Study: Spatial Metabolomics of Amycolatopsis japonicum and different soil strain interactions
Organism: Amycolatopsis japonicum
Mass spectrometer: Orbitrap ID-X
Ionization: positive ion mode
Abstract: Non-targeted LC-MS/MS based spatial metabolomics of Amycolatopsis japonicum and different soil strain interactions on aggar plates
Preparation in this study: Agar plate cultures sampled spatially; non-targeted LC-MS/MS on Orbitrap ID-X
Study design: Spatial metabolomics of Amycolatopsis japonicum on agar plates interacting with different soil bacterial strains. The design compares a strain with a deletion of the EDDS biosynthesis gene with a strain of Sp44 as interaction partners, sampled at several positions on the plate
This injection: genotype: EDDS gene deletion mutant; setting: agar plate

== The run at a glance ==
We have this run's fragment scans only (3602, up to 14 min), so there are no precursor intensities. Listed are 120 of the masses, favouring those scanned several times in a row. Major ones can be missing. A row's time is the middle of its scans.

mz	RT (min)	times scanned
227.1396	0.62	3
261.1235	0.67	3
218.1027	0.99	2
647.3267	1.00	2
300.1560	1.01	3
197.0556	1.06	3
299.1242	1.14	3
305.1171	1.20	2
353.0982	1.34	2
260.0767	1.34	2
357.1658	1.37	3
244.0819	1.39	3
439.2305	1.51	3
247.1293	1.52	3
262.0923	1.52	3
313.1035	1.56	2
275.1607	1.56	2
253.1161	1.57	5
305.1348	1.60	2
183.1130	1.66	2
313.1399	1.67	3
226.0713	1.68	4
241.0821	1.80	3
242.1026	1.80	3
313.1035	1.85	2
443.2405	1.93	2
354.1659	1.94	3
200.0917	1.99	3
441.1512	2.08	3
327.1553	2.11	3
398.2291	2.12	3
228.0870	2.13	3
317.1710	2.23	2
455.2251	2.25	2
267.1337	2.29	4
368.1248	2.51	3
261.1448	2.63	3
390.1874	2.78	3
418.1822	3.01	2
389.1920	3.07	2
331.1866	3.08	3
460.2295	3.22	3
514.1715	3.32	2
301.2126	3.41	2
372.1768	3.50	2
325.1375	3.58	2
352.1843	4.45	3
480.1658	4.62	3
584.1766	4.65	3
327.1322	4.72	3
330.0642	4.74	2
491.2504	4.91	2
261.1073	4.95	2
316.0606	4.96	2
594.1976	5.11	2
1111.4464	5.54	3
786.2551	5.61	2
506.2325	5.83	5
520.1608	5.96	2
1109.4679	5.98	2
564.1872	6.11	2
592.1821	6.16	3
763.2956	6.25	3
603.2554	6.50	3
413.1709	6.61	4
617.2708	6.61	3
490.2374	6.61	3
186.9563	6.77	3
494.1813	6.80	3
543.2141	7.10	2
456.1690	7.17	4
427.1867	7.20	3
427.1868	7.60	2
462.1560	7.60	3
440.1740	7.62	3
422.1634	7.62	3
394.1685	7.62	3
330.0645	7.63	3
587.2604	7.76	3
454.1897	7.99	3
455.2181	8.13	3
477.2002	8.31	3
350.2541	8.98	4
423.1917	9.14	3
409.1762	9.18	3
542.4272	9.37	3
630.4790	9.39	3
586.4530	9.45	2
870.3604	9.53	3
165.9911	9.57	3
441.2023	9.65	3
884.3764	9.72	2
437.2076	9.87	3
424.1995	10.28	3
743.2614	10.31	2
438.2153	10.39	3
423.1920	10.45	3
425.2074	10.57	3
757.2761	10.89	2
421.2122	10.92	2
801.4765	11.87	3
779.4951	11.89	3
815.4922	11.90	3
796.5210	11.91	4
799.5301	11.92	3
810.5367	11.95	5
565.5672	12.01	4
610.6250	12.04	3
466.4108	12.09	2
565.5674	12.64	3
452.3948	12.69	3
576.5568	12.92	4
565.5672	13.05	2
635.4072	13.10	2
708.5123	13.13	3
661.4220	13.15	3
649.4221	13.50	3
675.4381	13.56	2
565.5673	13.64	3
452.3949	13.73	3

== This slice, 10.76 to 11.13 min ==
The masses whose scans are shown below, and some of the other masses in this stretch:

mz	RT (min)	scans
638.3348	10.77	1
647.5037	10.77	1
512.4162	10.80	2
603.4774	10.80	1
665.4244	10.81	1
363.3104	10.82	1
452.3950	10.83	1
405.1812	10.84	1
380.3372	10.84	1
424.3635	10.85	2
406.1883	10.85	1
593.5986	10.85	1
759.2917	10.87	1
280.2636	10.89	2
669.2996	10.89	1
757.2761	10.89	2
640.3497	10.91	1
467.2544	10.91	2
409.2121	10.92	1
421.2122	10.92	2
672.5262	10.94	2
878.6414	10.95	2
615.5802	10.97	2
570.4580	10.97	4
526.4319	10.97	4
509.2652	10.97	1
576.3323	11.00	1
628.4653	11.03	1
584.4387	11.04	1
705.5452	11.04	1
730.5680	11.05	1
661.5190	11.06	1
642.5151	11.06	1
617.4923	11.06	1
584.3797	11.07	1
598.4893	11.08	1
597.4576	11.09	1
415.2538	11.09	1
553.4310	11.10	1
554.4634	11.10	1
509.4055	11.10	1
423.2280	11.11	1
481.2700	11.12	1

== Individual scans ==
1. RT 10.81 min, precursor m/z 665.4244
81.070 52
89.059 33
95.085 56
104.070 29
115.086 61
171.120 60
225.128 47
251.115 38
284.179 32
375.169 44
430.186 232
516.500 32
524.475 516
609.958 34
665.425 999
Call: Tentative composition C32H66KO11+. Another ion of the same compound would help confirm this.

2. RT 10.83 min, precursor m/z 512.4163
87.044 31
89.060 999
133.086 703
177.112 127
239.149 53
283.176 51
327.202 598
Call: Ion C26H58NO8+, likely [M+NH4]+ of C26H54O8; structure open. Likely class: Organooxygen compounds.
Peak formulas, by exact mass:
  327.202: C14H31O8+
  283.176: C12H27O7+
  239.149: C10H23O6+
  177.112: C8H17O4+
  133.086: C6H13O3+
  89.060: C4H9O2+

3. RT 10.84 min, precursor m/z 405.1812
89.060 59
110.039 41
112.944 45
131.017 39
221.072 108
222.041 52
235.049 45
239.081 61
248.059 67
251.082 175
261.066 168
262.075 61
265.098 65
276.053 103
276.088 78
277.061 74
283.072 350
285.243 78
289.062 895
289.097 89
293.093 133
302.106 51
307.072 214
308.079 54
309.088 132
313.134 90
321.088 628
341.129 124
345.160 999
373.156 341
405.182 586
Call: Ion C24H25N2O4+, likely [M+H]+ of C24H24N2O4; structure open.
Peak formulas, by exact mass:
  405.182: C24H25N2O4+ (precursor)
  373.156: C23H21N2O3+
  345.160: C22H21N2O2+
  341.129: C22H17N2O2+
  321.088: C18H13N2O4+
  313.134: C21H17N2O+
  289.097: C18H13N2O2+
  283.072: C15H11N2O4+
  277.061: C16H9N2O3+
  265.098: C16H13N2O2+
  261.066: C16H9N2O2+
  251.082: C15H11N2O2+
  239.081: C14H11N2O2+
  221.072: C14H9N2O+
Structure candidates for C24H24N2O4 [M+H]+, most likely first:
  COC(C(=O)Nc1ccc(NC(=O)C(OC)c2ccccc2)cc1)c1ccccc1, p=0.18
  none of these, p=0.82

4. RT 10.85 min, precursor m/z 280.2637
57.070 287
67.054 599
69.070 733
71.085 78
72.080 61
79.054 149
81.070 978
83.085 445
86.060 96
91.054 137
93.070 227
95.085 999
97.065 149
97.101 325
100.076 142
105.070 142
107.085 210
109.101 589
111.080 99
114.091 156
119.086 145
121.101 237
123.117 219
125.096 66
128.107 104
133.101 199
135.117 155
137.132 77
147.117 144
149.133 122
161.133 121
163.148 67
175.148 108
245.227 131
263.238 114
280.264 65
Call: The ion is C18H34NO+. Likely class: Fatty Acyls.
Peak formulas, by exact mass:
  280.264: C18H34NO+ (precursor)
  263.238: C18H31O+
  245.227: C18H29+
  163.148: C12H19+
  149.133: C11H17+
  147.117: C11H15+
  137.132: C10H17+
  135.117: C10H15+
  133.101: C10H13+
  128.107: C7H14NO+
  125.096: C8H13O+
  123.117: C9H15+
  121.101: C9H13+
  119.086: C9H11+
  114.091: C6H12NO+
  111.080: C7H11O+
  109.101: C8H13+
  107.085: C8H11+
  105.070: C8H9+
  100.076: C5H10NO+
  97.101: C7H13+
  97.065: C6H9O+
  95.085: C7H11+
  93.070: C7H9+
  91.054: C7H7+
  86.060: C4H8NO+
  83.085: C6H11+
  81.070: C6H9+
  79.054: C6H7+
  72.080: C4H10N+
  71.085: C5H11+
  69.070: C5H9+
  67.054: C5H7+
  57.070: C4H9+

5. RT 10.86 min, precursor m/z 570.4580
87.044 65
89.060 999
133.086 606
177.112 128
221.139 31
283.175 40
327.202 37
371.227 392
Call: Ion C29H64NO9+, likely [M+NH4]+ of C29H60O9; structure open. Likely class: Organooxygen compounds.
Peak formulas, by exact mass:
  371.227: C16H35O9+
  177.112: C8H17O4+
  133.086: C6H13O3+
  89.060: C4H9O2+
  87.044: C4H7O2+
Structure candidates for C29H60O9 [M+NH4]+, most likely first:
  CCCCCCCCCCCC(C)OCCOCCOCCOCCOCCOCCOCCOCCO, p=0.26
  CCCCCCCCCCCCCOCCOCCOCCOCCOCCOCCOCCOCCO, p=0.14
  CCCCCCCCCCC(CC)OCCOCCOCCOCCOCCOCCOCCOCCO (in silico), p=0.04
  CCCCCCC(CCCCCC)OCCOCCOCCOCCOCCOCCOCCOCCO (in silico), p=0.03
  none of these, p=0.53

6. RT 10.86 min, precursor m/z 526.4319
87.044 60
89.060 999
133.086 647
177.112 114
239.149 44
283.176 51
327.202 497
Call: Ion C27H60NO8+, likely [M+NH4]+ of C27H56O8; structure open. Likely class: Organooxygen compounds.
Peak formulas, by exact mass:
  327.202: C14H31O8+
  283.176: C12H27O7+
  239.149: C10H23O6+
  87.044: C4H7O2+
Structure candidates for C27H56O8 [M+NH4]+, most likely first:
  CCCCCCCCCCCCCOCCOCCOCCOCCOCCOCCOCCO, p=0.19
  CCCCCCCCCCCC(C)OCCOCCOCCOCCOCCOCCOCCO (in silico), p=0.10
  none of these, p=0.71

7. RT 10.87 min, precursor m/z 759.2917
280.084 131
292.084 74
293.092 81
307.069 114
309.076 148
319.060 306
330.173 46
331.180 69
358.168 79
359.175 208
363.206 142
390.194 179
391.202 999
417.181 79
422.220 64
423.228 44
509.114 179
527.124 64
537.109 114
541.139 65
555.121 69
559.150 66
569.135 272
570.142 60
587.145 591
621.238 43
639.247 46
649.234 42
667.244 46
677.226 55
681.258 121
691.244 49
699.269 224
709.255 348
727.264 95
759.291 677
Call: Tentative formulas, best first: C44H43N2O10+, score 0.24. Losses from the precursor: C2H4O2 to 699.269.

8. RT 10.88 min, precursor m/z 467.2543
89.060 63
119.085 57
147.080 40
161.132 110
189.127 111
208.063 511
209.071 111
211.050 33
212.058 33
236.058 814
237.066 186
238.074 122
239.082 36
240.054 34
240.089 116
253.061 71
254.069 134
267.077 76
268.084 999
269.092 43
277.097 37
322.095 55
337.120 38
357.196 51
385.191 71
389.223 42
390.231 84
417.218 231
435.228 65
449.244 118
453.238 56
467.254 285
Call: Ion C27H35N2O5+, likely [M+H]+ of C27H34N2O5; structure open. Likely class: Diazanaphthalenes.
Peak formulas, by exact mass:
  467.254: C27H35N2O5+ (precursor)
  453.238: C26H33N2O5+
  449.244: C27H33N2O4+
  435.228: C26H31N2O4+
  417.218: C26H29N2O3+
  389.223: C25H29N2O2+
  385.191: C25H25N2O2+
  357.196: C24H25N2O+
  269.092: C15H13N2O3+
  268.084: C15H12N2O3+•
  267.077: C15H11N2O3+
  254.069: C14H10N2O3+•
  253.061: C14H9N2O3+
  240.089: C14H12N2O2+•
  238.074: C14H10N2O2+•
  237.066: C14H9N2O2+
  236.058: C14H8N2O2+•
  209.071: C13H9N2O+
  208.063: C13H8N2O+•
  189.127: C13H17O+
  161.132: C12H17+
  119.085: C9H11+
Structure candidates for C27H34N2O5 [M+H]+, most likely first:
  Streptophenazine K, COC(=O)c1cccc2nc3c(C(O)C(CCCCCCC(C)C)C(=O)OC)cccc3nc12, p=0.10
  Streptophenazine J, CCC(C)CCCCCC(C(=O)OC)C(O)c1cccc2nc3c(C(=O)OC)cccc3nc12, p=0.07
  none of these, p=0.83

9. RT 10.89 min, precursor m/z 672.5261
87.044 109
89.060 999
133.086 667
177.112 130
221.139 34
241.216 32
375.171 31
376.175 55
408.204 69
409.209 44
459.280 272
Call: Ion C34H74NO11+, likely [M+NH4]+ of C34H70O11; structure open. Likely class: Organooxygen compounds.
Peak formulas, by exact mass:
  459.280: C20H43O11+
  177.112: C8H17O4+
  133.086: C6H13O3+
  89.060: C4H9O2+
  87.044: C4H7O2+
Structure candidates for C34H70O11 [M+NH4]+, most likely first:
  CCCCCCCCCCCCCCOCCOCCOCCOCCOCCOCCOCCOCCOCCOCCO, p=0.28
  CCCCCCCCCCCCC(C)OCCOCCOCCOCCOCCOCCOCCOCCOCCOCCO (in silico), p=0.05
  none of these, p=0.67

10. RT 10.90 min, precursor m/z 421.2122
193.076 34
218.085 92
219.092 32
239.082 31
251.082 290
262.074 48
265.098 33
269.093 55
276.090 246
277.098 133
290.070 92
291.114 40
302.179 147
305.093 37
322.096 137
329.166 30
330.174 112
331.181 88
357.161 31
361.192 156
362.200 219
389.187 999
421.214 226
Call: Ion C25H29N2O4+, likely [M+H]+ of C25H28N2O4; structure open. Likely class: Diazanaphthalenes.
Peak formulas, by exact mass:
  421.214: C25H29N2O4+ (precursor)
  389.187: C24H25N2O3+
  362.200: C23H26N2O2+•
  361.192: C23H25N2O2+
  331.181: C22H23N2O+
  330.174: C22H22N2O+•
  322.096: C18H14N2O4+•
  276.090: C17H12N2O2+•
  269.093: C15H13N2O3+
  251.082: C15H11N2O2+

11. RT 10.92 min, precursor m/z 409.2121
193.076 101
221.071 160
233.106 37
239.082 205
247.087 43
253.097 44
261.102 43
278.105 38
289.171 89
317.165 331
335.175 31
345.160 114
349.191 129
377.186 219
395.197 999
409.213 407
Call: Ion C24H29N2O4+, likely [M+H]+ of C24H28N2O4; structure open.
Peak formulas, by exact mass:
  409.213: C24H29N2O4+ (precursor)
  395.197: C23H27N2O4+
  377.186: C23H25N2O3+
  349.191: C22H25N2O2+
  345.160: C22H21N2O2+
  317.165: C21H21N2O+
  289.171: C20H21N2+
  261.102: C17H13N2O+
  253.097: C15H13N2O2+
  247.087: C16H11N2O+
  239.082: C14H11N2O2+
  221.071: C14H9N2O+
  193.076: C13H9N2+

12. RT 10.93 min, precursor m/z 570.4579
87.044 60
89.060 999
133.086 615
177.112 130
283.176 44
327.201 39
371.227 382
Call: Ion C29H64NO9+, likely [M+NH4]+ of C29H60O9; structure open. Likely class: Organooxygen compounds.
Peak formulas, by exact mass:
  371.227: C16H35O9+
  283.176: C12H27O7+
  177.112: C8H17O4+
  133.086: C6H13O3+
  89.060: C4H9O2+
  87.044: C4H7O2+
Structure candidates for C29H60O9 [M+NH4]+, most likely first:
  CCCCCCCCCCCC(C)OCCOCCOCCOCCOCCOCCOCCOCCO, p=0.26
  CCCCCCCCCCCCCOCCOCCOCCOCCOCCOCCOCCOCCO, p=0.14
  CCCCCCCCCCC(CC)OCCOCCOCCOCCOCCOCCOCCOCCO (in silico), p=0.04
  CCCCCCC(CCCCCC)OCCOCCOCCOCCOCCOCCOCCOCCO (in silico), p=0.03
  none of these, p=0.53

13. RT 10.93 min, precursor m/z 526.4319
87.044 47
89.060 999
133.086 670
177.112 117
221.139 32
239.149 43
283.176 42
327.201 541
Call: Ion C27H60NO8+, likely [M+NH4]+ of C27H56O8; structure open. Likely class: Organooxygen compounds.
Peak formulas, by exact mass:
  327.201: C14H31O8+
  283.176: C12H27O7+
  239.149: C10H23O6+
  87.044: C4H7O2+
Structure candidates for C27H56O8 [M+NH4]+, most likely first:
  CCCCCCCCCCCCCOCCOCCOCCOCCOCCOCCOCCO, p=0.19
  CCCCCCCCCCCC(C)OCCOCCOCCOCCOCCOCCOCCO (in silico), p=0.10
  none of these, p=0.71

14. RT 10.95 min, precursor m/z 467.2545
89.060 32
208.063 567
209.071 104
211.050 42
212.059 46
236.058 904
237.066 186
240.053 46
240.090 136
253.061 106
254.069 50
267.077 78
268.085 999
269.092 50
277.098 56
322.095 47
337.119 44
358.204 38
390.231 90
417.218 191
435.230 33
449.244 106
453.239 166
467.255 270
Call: Ion C27H35N2O5+, likely [M+H]+ of C27H34N2O5; structure open. Likely class: Diazanaphthalenes.
Peak formulas, by exact mass:
  467.255: C27H35N2O5+ (precursor)
  453.239: C26H33N2O5+
  449.244: C27H33N2O4+
  417.218: C26H29N2O3+
  337.119: C19H17N2O4+
  277.098: C17H13N2O2+
  269.092: C15H13N2O3+
  268.085: C15H12N2O3+•
  267.077: C15H11N2O3+
  253.061: C14H9N2O3+
  240.090: C14H12N2O2+•
  237.066: C14H9N2O2+
  236.058: C14H8N2O2+•
  211.050: C12H7N2O2+
  209.071: C13H9N2O+
  208.063: C13H8N2O+•
Structure candidates for C27H34N2O5 [M+H]+, most likely first:
  Streptophenazine K, COC(=O)c1cccc2nc3c(C(O)C(CCCCCCC(C)C)C(=O)OC)cccc3nc12, p=0.10
  Streptophenazine J, CCC(C)CCCCCC(C(=O)OC)C(O)c1cccc2nc3c(C(=O)OC)cccc3nc12, p=0.07
  none of these, p=0.83

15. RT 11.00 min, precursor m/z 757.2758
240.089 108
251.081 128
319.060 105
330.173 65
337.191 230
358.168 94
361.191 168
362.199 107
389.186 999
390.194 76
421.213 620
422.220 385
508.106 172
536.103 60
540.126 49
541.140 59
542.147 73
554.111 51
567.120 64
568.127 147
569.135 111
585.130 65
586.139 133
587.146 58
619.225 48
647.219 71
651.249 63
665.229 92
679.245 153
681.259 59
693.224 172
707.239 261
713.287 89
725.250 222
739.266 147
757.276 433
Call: Tentative formulas, best first: C44H41N2O10+, score 0.56. Top candidate: [M+H]+ of C44H40N2O10. Assuming C44H41N2O10+: assigned ions: 739.266 C44H39N2O9+, 725.250 C43H37N2O9+, 713.287 C43H41N2O8+, 707.239 C43H35N2O8+, 693.224 C42H33N2O8+, 681.259 C42H37N2O7+, 679.245 C42H35N2O7+, 665.229 C41H33N2O7+, 651.249 C41H35N2O6+, 647.219 C41H31N2O6+, 619.225 C40H31N2O5+, 587.146 C34H23N2O8+, 585.130 C34H21N2O8+, 569.135 C34H21N2O7+, 567.120 C34H19N2O7+, 541.140 C33H21N2O6+, 421.213 C25H29N2O4+, 389.186 C24H25N2O3+, 361.191 C23H25N2O2+, 337.191 C21H25N2O2+, 319.060 C19H11O5+, 251.081 C15H11N2O2+. Losses from the precursor: H2O to 739.266, CH4O to 725.250.

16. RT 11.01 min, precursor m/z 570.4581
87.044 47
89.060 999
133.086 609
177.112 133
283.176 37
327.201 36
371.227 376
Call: Ion C29H64NO9+, likely [M+NH4]+ of C29H60O9; structure open. Likely class: Organooxygen compounds.
Peak formulas, by exact mass:
  371.227: C16H35O9+
  177.112: C8H17O4+
  133.086: C6H13O3+
  89.060: C4H9O2+
  87.044: C4H7O2+
Structure candidates for C29H60O9 [M+NH4]+, most likely first:
  CCCCCCCCCCCC(C)OCCOCCOCCOCCOCCOCCOCCOCCO, p=0.26
  CCCCCCCCCCCCCOCCOCCOCCOCCOCCOCCOCCOCCO, p=0.14
  CCCCCCCCCCC(CC)OCCOCCOCCOCCOCCOCCOCCOCCO (in silico), p=0.04
  CCCCCCC(CCCCCC)OCCOCCOCCOCCOCCOCCOCCOCCO (in silico), p=0.03
  none of these, p=0.53

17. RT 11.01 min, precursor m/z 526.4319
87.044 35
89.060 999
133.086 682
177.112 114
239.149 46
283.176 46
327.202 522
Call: Ion C27H60NO8+, likely [M+NH4]+ of C27H56O8; structure open. Likely class: Organooxygen compounds.
Peak formulas, by exact mass:
  327.202: C14H31O8+
  283.176: C12H27O7+
  239.149: C10H23O6+
Structure candidates for C27H56O8 [M+NH4]+, most likely first:
  CCCCCCCCCCCCCOCCOCCOCCOCCOCCOCCOCCO, p=0.19
  CCCCCCCCCCCC(C)OCCOCCOCCOCCOCCOCCOCCO (in silico), p=0.10
  none of these, p=0.71

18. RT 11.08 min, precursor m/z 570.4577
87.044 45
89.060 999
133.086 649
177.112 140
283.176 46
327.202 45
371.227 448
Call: Ion C29H64NO9+, likely [M+NH4]+ of C29H60O9; structure open. Likely class: Organooxygen compounds.
Peak formulas, by exact mass:
  371.227: C16H35O9+
  327.202: C14H31O8+
  283.176: C12H27O7+
  177.112: C8H17O4+
  133.086: C6H13O3+
  89.060: C4H9O2+
  87.044: C4H7O2+
Structure candidates for C29H60O9 [M+NH4]+, most likely first:
  CCCCCCCCCCCC(C)OCCOCCOCCOCCOCCOCCOCCOCCO, p=0.26
  CCCCCCCCCCCCCOCCOCCOCCOCCOCCOCCOCCOCCO, p=0.14
  CCCCCCCCCCC(CC)OCCOCCOCCOCCOCCOCCOCCOCCO (in silico), p=0.04
  CCCCCCC(CCCCCC)OCCOCCOCCOCCOCCOCCOCCOCCO (in silico), p=0.03
  none of these, p=0.53

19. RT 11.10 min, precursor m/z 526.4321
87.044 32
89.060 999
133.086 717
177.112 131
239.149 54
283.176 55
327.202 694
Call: Ion C27H60NO8+, likely [M+NH4]+ of C27H56O8; structure open. Likely class: Organooxygen compounds.
Peak formulas, by exact mass:
  327.202: C14H31O8+
  283.176: C12H27O7+
  239.149: C10H23O6+
Structure candidates for C27H56O8 [M+NH4]+, most likely first:
  CCCCCCCCCCCCCOCCOCCOCCOCCOCCOCCOCCO, p=0.19
  CCCCCCCCCCCC(C)OCCOCCOCCOCCOCCOCCOCCO (in silico), p=0.10
  none of these, p=0.71

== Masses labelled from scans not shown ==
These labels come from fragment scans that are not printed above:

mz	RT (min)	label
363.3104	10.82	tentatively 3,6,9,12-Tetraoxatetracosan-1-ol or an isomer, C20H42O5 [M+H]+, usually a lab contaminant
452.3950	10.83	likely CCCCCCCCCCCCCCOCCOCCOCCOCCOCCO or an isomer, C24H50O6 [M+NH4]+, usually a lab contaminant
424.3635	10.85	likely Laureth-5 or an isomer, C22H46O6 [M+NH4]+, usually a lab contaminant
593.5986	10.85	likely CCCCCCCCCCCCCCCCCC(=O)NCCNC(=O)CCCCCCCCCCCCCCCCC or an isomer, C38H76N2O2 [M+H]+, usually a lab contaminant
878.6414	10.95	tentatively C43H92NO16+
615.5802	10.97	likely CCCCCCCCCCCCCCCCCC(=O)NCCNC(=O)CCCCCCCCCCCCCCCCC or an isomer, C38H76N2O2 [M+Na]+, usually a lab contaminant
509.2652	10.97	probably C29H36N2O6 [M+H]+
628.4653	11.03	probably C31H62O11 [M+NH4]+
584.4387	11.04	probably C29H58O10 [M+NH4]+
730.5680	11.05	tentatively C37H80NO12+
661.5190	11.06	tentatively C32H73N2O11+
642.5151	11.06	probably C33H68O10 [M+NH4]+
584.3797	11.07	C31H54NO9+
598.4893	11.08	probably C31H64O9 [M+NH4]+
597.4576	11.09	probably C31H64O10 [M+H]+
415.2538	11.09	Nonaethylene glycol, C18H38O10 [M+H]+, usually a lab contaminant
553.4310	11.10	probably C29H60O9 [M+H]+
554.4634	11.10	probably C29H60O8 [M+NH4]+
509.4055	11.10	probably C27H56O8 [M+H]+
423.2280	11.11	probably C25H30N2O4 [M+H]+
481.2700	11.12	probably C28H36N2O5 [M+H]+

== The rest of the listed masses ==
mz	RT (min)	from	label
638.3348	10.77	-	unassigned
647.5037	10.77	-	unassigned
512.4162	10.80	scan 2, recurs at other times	probably C26H54O8 [M+NH4]+ (perhaps background, or a peak's tail)
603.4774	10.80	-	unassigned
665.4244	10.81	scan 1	tentatively C32H66KO11+
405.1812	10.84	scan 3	probably C24H24N2O4 [M+H]+
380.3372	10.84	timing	probably [M+NH4]+ of the molecule that gives 363.3104 (tentatively 3,6,9,12-Tetraoxatetracosan-1-ol or an isomer), usually a lab contaminant
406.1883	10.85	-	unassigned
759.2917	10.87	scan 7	unassigned
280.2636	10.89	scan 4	C18H34NO+
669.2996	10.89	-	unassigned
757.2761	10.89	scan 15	unassigned
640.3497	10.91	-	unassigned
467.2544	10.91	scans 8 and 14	probably C27H34N2O5 [M+H]+
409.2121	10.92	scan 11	probably C24H28N2O4 [M+H]+
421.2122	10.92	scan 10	probably C25H28N2O4 [M+H]+
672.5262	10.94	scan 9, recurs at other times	probably C34H70O11 [M+NH4]+ (perhaps background, or a peak's tail)
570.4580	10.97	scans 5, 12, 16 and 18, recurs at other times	probably C29H60O9 [M+NH4]+ (perhaps background, or a peak's tail)
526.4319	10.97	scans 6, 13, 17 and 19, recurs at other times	probably C27H56O8 [M+NH4]+ (perhaps background, or a peak's tail)
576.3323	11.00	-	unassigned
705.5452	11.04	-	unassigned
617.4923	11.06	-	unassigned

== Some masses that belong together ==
- At 10.82 min, 2 masses probably come from one molecule, tentatively 3,6,9,12-Tetraoxatetracosan-1-ol or an isomer (C20H42O5), usually a lab contaminant: 363.3104 [M+H]+ and 380.3372 [M+NH4]+.